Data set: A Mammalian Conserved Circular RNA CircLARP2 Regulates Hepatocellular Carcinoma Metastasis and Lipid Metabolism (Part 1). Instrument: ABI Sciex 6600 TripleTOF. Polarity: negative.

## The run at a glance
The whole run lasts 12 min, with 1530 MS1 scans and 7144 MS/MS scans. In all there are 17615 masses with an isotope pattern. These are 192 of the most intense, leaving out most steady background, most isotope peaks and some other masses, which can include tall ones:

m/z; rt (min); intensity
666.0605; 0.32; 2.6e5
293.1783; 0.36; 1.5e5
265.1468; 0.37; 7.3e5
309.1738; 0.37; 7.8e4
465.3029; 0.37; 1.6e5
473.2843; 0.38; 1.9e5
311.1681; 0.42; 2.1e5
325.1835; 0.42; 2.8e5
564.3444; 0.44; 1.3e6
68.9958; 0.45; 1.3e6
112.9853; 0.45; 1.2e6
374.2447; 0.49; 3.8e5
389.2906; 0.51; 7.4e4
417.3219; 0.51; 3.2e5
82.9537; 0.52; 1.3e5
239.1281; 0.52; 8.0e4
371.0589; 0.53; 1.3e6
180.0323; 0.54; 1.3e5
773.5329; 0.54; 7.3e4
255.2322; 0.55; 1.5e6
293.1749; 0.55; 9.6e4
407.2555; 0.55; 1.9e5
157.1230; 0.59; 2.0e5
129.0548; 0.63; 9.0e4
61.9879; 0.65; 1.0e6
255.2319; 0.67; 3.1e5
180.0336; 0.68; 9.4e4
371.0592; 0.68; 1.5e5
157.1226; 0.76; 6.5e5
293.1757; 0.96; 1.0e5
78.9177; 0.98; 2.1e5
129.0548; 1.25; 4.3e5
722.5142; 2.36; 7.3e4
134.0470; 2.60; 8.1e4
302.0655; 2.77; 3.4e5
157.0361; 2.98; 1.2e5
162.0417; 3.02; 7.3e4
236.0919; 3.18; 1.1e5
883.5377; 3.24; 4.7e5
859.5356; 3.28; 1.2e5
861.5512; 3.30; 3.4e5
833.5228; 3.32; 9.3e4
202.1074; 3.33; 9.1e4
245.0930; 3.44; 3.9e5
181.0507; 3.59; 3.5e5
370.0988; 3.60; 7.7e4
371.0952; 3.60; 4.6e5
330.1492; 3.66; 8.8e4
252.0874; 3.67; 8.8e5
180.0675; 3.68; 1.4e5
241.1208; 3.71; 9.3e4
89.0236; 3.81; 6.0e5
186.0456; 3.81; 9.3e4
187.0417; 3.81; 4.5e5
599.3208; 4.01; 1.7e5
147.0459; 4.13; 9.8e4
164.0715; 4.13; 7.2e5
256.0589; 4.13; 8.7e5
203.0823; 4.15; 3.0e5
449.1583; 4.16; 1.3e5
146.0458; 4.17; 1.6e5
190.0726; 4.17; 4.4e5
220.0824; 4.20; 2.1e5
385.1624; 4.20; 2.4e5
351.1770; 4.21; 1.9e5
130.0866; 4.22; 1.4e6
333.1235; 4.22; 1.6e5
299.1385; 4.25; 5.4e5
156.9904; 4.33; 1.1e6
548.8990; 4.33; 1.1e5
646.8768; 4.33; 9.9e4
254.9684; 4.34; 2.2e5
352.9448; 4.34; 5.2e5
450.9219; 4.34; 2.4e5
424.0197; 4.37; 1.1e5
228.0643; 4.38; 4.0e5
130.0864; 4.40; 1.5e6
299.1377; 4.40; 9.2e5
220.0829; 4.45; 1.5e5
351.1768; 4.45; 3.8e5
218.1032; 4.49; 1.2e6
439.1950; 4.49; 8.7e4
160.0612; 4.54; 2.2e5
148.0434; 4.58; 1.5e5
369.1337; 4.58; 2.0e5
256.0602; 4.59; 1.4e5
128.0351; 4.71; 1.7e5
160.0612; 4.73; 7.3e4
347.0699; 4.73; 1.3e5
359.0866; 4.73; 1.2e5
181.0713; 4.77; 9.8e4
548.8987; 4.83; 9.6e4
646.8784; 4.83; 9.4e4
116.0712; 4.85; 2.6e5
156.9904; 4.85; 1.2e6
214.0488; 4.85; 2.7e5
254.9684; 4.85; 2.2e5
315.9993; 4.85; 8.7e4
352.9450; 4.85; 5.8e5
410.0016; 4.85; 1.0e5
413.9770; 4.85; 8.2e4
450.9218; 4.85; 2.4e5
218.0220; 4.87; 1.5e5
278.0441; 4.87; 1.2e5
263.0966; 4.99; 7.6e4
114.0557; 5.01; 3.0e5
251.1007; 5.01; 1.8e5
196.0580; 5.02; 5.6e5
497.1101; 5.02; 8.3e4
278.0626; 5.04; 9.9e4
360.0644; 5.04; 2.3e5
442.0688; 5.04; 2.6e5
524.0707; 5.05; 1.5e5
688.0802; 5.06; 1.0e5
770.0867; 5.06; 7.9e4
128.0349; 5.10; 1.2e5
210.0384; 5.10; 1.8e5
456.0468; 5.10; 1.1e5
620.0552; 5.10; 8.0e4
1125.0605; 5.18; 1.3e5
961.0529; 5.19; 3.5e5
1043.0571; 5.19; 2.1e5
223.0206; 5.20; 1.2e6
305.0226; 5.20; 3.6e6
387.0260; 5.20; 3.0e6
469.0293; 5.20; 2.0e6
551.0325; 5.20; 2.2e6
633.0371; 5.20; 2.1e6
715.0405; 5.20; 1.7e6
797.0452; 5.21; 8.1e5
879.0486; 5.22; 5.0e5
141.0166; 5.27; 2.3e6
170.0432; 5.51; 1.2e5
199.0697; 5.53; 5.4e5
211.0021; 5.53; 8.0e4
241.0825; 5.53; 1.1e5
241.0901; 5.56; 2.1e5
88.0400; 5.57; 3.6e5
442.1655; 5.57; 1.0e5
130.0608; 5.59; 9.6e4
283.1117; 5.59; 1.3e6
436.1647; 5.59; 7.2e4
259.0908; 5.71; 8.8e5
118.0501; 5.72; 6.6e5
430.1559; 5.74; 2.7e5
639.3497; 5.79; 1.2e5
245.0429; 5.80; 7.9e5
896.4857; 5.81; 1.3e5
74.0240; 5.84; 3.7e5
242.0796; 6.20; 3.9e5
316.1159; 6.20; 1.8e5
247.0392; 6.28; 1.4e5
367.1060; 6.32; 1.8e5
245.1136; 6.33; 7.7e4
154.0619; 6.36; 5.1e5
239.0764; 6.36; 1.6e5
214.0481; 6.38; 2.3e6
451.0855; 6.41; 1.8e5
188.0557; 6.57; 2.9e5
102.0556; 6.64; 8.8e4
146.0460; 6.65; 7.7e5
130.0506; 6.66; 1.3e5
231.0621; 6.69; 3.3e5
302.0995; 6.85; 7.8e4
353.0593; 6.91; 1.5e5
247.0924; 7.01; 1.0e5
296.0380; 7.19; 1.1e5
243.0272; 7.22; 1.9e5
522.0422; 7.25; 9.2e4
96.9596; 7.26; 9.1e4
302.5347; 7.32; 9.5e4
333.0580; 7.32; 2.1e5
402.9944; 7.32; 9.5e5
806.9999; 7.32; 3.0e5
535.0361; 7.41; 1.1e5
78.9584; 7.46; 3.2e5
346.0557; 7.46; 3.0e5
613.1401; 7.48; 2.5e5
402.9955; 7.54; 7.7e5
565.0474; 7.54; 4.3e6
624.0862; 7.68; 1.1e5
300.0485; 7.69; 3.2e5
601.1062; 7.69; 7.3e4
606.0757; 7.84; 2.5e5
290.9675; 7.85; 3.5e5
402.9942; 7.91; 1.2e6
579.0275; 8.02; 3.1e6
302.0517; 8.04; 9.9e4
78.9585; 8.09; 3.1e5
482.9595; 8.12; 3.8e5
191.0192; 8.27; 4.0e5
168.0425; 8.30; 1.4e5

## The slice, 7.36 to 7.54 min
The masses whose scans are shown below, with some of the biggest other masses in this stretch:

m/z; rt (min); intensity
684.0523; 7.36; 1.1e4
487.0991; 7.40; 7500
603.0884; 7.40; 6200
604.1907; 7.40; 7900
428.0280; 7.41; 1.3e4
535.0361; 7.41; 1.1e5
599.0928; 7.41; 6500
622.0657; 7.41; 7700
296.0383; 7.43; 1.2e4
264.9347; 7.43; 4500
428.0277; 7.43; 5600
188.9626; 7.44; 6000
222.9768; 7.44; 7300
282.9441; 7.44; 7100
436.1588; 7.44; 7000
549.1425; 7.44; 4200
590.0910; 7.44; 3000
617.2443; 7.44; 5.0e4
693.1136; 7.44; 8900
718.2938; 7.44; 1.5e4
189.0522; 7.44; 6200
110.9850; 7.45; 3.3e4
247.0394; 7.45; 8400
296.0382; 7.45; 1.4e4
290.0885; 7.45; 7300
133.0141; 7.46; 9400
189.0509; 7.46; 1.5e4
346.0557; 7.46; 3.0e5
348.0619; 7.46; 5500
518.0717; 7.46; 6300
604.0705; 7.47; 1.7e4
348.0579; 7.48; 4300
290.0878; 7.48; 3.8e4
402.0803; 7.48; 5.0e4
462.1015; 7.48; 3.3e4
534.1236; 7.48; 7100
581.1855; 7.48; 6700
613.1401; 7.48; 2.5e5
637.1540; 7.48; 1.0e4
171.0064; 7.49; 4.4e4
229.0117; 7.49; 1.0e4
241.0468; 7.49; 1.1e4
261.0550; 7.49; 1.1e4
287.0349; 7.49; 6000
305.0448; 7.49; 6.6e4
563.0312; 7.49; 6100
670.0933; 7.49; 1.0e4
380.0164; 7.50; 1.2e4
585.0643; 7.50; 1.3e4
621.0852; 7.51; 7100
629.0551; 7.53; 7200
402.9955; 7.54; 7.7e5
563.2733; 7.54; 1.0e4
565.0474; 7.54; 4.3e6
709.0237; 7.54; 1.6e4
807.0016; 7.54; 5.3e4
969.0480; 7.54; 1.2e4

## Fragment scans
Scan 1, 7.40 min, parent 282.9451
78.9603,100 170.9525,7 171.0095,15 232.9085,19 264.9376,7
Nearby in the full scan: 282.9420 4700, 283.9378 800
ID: Likely inorganic or metal-containing ion. Confidence 0.80.

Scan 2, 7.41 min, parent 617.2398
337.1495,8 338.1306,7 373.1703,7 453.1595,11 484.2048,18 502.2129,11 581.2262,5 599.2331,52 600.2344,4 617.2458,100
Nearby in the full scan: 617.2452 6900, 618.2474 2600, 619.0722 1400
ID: Ranked ion formulas (unconfirmed): C36H33N4O6- 0.19.

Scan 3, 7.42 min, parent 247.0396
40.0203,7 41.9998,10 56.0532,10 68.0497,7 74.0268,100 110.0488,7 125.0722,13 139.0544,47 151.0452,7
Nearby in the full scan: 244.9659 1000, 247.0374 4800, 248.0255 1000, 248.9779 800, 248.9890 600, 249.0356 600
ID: The ion is C8H11N2O5S-. A better scan would help confirm this. Much of the strong signal is not assigned to this ion.

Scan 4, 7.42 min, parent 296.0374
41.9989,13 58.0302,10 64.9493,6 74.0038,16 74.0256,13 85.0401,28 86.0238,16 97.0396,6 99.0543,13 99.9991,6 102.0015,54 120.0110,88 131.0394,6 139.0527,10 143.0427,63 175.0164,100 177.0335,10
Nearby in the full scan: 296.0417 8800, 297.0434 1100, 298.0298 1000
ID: Fragments with one fitting formula: 86.0238 C3H4NO2-, 85.0401 C3H5N2O-, 74.0256 C2H4NO2-, 58.0302 C2H4NO-.

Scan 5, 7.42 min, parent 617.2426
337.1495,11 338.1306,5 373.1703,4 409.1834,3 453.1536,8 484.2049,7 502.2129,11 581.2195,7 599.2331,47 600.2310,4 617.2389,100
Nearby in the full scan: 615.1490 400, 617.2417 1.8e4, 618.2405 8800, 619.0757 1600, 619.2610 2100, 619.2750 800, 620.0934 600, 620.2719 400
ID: Losses from the precursor: H2O to 599.2331, 2 H2O to 581.2195. Ranked ion formulas (unconfirmed): C36H33N4O6- 0.11.

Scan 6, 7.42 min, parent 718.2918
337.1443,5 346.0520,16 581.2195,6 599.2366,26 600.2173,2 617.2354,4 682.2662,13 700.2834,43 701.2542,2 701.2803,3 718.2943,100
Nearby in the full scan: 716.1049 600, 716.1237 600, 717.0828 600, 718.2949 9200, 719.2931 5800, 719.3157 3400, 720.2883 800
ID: Losses from the precursor: H2O to 700.2834, 2 H2O to 682.2662. Ranked ion formulas (unconfirmed): C32H48NO17- 0.86. The first would be C32H49NO17 as [M-H]-. If C32H48NO17-: fragment formulas: 700.2834 C32H46NO16-, 682.2662 C32H44NO15-, 600.2173 C23H38NO17-, 599.2366 C28H39O14-, 581.2195 C28H37O13-, 337.1443 C21H21O4-.

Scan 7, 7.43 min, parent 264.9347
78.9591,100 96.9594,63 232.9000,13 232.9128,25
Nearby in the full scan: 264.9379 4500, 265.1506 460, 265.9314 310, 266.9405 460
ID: Likely inorganic or metal-containing ion. Confidence 0.80.

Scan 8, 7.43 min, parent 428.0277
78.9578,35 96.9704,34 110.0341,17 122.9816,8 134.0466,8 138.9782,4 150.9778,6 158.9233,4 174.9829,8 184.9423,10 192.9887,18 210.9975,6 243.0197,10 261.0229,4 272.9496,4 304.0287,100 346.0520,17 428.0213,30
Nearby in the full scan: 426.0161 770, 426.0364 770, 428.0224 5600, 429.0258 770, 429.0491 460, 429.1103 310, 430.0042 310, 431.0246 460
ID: Ion C11H16N3O11P2-, likely [M-H]- of C11H17N3O11P2; structure open. A better scan would help confirm this. Confidence 0.88.
Peaks: 428.0213: C11H16N3O11P2- (precursor); 243.0197: C6H13O6P2-; 192.9887: C3H4N3O5P-•; 184.9423: C2H3O6P2-; 134.0466: C4H8NO4-; 96.9704: H2O4P-; 78.9578: O3P-
Structure candidates for C11H17N3O11P2 [M-H]-, most likely first: C=COP(=O)(O)OP(=O)(O)OCC1OC(n2ccc(N)nc2=O)C(O)C1O (in silico), p=18%; something else, p=82%

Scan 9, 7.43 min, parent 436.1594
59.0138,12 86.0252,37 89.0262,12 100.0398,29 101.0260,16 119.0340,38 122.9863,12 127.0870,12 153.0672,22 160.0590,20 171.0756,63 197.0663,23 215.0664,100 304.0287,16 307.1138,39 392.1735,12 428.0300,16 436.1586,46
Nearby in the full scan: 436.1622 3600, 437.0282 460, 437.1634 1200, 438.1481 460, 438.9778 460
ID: Ion C16H26N3O11-, likely [M-H]- of C16H27N3O11; structure open. A better scan would help confirm this. Confidence 0.75.
Peaks: 436.1586: C16H26N3O11- (precursor); 307.1138: C11H19N2O8-; 304.0287: C10H10NO10-; 215.0664: C8H11N2O5-; 197.0663: C6H13O7-; 153.0672: C7H9N2O2-; 127.0870: C6H11N2O-; 119.0340: C4H7O4-; 100.0398: C4H6NO2-; 86.0252: C3H4NO2-; 59.0138: C2H3O2-

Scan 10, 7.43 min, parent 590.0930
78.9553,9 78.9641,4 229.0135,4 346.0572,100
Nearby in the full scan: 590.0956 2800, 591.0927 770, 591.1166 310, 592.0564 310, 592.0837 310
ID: Ion C16H26N5O15P2-, likely [M+HCOO]- of C15H25N5O13P2; structure open. Confidence 0.82.
Structure candidates for C15H25N5O13P2 [M+HCOO]-, most likely first: CC(O)C(O)C(O)COP(=O)(O)OP(=O)(O)OCC1OC(n2cnc3c(N)ncnc32)C(O)C1O, p=46%; something else, p=54%

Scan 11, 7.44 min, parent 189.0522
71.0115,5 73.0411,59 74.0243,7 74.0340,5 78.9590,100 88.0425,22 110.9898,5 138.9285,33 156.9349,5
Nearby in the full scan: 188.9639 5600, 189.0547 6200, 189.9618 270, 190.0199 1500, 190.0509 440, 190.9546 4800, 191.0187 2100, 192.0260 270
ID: The ion is C6H9N2O5-. Much of the strong signal is not assigned to this ion.

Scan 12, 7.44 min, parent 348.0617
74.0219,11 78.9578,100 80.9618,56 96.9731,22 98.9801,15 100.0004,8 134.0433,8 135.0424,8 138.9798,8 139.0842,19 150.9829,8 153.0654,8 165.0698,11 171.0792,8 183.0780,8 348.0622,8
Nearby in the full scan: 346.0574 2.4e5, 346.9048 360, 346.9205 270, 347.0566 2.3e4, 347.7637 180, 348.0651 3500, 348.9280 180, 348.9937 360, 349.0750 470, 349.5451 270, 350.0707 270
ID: Tentatively adenosine 5'-monophosphate, Nc1ncnc2c1ncn2C1OC(COP(=O)(O)O)C(O)C1O (C10H14N5O7P, [M-H]-). What was isolated is the M+2 isotope of that ion. Confidence 0.67.

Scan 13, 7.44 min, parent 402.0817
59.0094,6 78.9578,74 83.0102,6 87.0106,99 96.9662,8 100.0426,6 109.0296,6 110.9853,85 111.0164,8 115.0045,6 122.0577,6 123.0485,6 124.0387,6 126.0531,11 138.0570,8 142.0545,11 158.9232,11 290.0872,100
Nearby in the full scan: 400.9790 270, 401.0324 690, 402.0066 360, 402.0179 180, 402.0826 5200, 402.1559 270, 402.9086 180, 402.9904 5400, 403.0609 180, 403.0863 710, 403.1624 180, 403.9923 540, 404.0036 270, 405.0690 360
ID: Tentative composition C12H21NO12P-. Confidence 0.83. Likely class: Organooxygen compounds.
Peaks: 290.0872: C11H16NO8-; 138.0570: C7H8NO2-; 115.0045: C4H3O4-; 110.9853: CH4O4P-; 109.0296: C6H5O2-; 78.9578: O3P-

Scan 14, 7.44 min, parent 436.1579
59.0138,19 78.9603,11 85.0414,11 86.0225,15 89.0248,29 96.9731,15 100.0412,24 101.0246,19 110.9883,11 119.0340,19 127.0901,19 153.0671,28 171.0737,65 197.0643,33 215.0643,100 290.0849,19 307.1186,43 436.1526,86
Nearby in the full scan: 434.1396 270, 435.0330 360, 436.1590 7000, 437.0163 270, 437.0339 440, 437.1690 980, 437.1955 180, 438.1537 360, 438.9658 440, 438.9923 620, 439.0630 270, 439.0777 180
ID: Fragments with one fitting formula: 101.0246 C4H5O3-, 100.0412 C4H6NO2-, 89.0248 C3H5O3-, 85.0414 C3H5N2O-, 59.0138 C2H3O2-.

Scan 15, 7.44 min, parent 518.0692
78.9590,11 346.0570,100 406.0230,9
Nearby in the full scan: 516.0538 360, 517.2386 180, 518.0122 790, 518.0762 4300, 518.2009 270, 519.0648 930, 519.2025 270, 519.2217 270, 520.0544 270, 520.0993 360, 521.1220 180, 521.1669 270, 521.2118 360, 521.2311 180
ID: Not annotated.

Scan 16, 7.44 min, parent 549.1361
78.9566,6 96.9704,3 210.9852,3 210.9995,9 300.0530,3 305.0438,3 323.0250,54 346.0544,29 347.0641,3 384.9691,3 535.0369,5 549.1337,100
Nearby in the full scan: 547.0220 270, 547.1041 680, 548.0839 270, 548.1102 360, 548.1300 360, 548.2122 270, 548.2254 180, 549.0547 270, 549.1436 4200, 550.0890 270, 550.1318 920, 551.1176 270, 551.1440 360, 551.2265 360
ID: Losses from the precursor: C8H13NO5 to 346.0544.

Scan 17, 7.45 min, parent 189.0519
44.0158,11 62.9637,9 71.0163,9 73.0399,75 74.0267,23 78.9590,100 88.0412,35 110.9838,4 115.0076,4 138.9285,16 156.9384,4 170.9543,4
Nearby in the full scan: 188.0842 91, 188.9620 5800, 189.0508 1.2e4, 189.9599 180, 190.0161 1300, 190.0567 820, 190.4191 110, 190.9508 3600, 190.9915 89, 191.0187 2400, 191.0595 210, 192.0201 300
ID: The ion is C6H9N2O5-. Much of the strong signal is not assigned to this ion.

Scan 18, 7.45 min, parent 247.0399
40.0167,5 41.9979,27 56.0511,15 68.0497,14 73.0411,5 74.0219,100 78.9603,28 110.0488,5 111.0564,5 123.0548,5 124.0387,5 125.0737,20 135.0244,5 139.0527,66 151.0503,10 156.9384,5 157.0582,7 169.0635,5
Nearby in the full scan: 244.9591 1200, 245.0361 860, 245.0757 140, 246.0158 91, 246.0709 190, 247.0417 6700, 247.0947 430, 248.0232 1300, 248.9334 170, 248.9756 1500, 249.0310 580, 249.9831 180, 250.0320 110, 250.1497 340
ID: Tentative composition C8H11N2O5S-. This spectrum alone may not be enough to confirm it. Much of the strong signal is not assigned to this ion.

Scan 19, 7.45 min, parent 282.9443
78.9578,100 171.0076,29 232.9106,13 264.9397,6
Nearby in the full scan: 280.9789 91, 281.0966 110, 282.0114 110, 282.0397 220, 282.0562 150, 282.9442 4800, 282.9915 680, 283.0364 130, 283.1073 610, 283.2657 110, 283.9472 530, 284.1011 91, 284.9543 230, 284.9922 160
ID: Likely inorganic or metal-containing ion. Confidence 0.80.

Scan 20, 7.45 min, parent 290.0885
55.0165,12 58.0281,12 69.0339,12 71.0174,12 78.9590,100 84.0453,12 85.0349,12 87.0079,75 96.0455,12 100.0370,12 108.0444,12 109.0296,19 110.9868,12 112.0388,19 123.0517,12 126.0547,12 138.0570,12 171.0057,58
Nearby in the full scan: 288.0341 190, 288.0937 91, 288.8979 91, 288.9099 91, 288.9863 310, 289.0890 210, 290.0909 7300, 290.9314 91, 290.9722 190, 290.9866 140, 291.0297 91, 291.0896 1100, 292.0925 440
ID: Tentative composition C11H16NO8-. Much of the strong signal is not assigned to this ion.

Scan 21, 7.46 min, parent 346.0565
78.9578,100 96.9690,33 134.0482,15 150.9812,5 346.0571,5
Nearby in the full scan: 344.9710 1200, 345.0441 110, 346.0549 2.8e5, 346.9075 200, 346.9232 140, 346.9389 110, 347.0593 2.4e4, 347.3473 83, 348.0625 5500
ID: Neutral formula C10H14N5O7P ([M-H]-); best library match adenosine 5'-monophosphate, SMILES Nc1ncnc2c1ncn2C1OC(COP(=O)(O)O)C(O)C1O. Alternative with the same formula: 2'-Deoxyguanosine 5'-monophosphate (Nc1nc(=O)c2ncn(C3CC(O)C(COP(=O)(O)O)O3)c2[nH]1). Belongs to Nucleosides, nucleotides, and analogues / Purine nucleotides.
Peaks: 346.0571: C10H13N5O7P- (precursor); 96.9690: H2O4P-; 78.9578: O3P-

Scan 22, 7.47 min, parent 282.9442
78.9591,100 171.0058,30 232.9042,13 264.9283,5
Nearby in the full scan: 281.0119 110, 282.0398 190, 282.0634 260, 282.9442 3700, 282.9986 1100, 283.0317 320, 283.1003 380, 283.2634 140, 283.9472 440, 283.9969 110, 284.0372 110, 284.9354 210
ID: Likely inorganic or metal-containing ion. Confidence 0.80.

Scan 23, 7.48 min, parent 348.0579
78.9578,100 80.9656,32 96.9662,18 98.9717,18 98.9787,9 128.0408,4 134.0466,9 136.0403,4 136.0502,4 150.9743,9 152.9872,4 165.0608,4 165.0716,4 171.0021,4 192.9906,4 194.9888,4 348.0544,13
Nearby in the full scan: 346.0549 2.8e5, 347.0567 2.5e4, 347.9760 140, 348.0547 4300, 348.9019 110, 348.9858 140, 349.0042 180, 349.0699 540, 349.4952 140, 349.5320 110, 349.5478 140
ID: Ion C11H15N3O8P-, likely [M-H]- of C11H16N3O8P; structure open. Confidence 0.70.
Peaks: 192.9906: C5H6O6P-; 136.0403: C7H6NO2-; 134.0466: C4H8NO4-; 78.9578: O3P-
Structure candidates for C11H16N3O8P [M-H]-, most likely first: C=Cc1cn(C2OC(COP(=O)(O)O)C(O)C2O)c(=O)nc1N (in silico), p=9%; O=c1nc2c(cn1C1CC(O)C(COP(=O)(O)O)O1)CCON2, p=4%; something else, p=87%

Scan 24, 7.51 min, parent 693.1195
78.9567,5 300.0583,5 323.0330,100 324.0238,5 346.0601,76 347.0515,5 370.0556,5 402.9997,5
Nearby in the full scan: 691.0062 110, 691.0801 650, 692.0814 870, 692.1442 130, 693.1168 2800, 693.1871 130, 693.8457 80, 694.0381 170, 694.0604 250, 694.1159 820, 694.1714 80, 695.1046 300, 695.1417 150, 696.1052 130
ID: Appears at about the same time as scan 21, and together they fit one molecule, C10H14N5O7P, as [M-H]- there and [2M-H]- here. Likely adenosine 5'-monophosphate, Nc1ncnc2c1ncn2C1OC(COP(=O)(O)O)C(O)C1O (C10H14N5O7P, [2M-H]-). Confidence 0.76. Likely class: Purine nucleotides. This ion alone may not settle the call.

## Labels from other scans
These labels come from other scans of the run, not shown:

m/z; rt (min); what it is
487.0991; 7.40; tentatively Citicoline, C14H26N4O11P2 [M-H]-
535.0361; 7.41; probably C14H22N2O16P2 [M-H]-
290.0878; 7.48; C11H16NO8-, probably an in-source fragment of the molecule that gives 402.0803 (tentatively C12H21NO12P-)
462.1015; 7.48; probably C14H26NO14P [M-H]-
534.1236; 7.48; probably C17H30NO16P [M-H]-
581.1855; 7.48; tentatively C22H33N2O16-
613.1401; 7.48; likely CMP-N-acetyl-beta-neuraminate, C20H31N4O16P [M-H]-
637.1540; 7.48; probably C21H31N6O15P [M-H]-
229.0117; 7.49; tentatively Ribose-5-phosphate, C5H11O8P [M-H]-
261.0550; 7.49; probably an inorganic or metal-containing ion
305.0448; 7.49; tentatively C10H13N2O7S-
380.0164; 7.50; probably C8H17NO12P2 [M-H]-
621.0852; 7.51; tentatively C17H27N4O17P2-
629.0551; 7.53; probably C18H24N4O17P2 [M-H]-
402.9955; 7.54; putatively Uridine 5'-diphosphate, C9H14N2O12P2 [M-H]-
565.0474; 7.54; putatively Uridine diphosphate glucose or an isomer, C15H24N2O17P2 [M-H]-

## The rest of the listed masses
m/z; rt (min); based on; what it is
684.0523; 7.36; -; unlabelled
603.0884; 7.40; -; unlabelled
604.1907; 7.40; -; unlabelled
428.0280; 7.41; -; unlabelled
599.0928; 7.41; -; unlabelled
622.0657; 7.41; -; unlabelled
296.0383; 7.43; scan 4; unlabelled
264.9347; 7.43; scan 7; probably an inorganic or metal-containing ion
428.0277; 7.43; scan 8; probably C11H17N3O11P2 [M-H]-
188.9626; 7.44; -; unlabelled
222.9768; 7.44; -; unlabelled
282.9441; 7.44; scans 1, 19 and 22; probably an inorganic or metal-containing ion
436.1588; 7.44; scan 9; probably C16H27N3O11 [M-H]-
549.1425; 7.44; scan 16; unlabelled
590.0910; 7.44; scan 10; probably C15H25N5O13P2 [M+HCOO]-
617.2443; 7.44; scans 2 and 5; unlabelled
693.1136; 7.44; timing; probably [2M-H]- of the molecule that gives 346.0557 (putatively adenosine 5'-monophosphate or an isomer)
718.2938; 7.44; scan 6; unlabelled
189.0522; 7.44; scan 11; probably C6H9N2O5- (the spectrum may be mixed)
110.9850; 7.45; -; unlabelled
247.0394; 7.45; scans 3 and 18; probably C8H11N2O5S- (the spectrum may be mixed)
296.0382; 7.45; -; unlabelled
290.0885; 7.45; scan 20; tentatively C11H16NO8- (the spectrum may be mixed)
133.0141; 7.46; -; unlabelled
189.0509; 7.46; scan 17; probably C6H9N2O5- (the spectrum may be mixed)
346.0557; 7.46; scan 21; putatively adenosine 5'-monophosphate or an isomer, C10H14N5O7P [M-H]-
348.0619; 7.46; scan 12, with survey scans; probably an isotope peak of 346.0557
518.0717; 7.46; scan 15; unlabelled
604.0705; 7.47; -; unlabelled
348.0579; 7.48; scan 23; probably C11H16N3O8P [M-H]-
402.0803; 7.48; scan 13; tentatively C12H21NO12P-
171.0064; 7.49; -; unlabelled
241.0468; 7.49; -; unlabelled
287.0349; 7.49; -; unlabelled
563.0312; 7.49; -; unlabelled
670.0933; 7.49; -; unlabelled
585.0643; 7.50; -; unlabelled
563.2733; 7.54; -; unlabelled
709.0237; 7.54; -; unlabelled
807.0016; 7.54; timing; probably [2M-H]- of the molecule that gives 402.9955 (putatively Uridine 5'-diphosphate)
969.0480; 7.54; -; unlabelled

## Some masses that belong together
- At 7.46 min, 2 masses probably come from one molecule, putatively adenosine 5'-monophosphate or an isomer (C10H14N5O7P): 346.0557 [M-H]- and 693.1136 [2M-H]-.
- At 7.54 min, 2 masses probably come from one molecule, putatively Uridine 5'-diphosphate (C9H14N2O12P2): 402.9955 [M-H]- and 807.0016 [2M-H]-.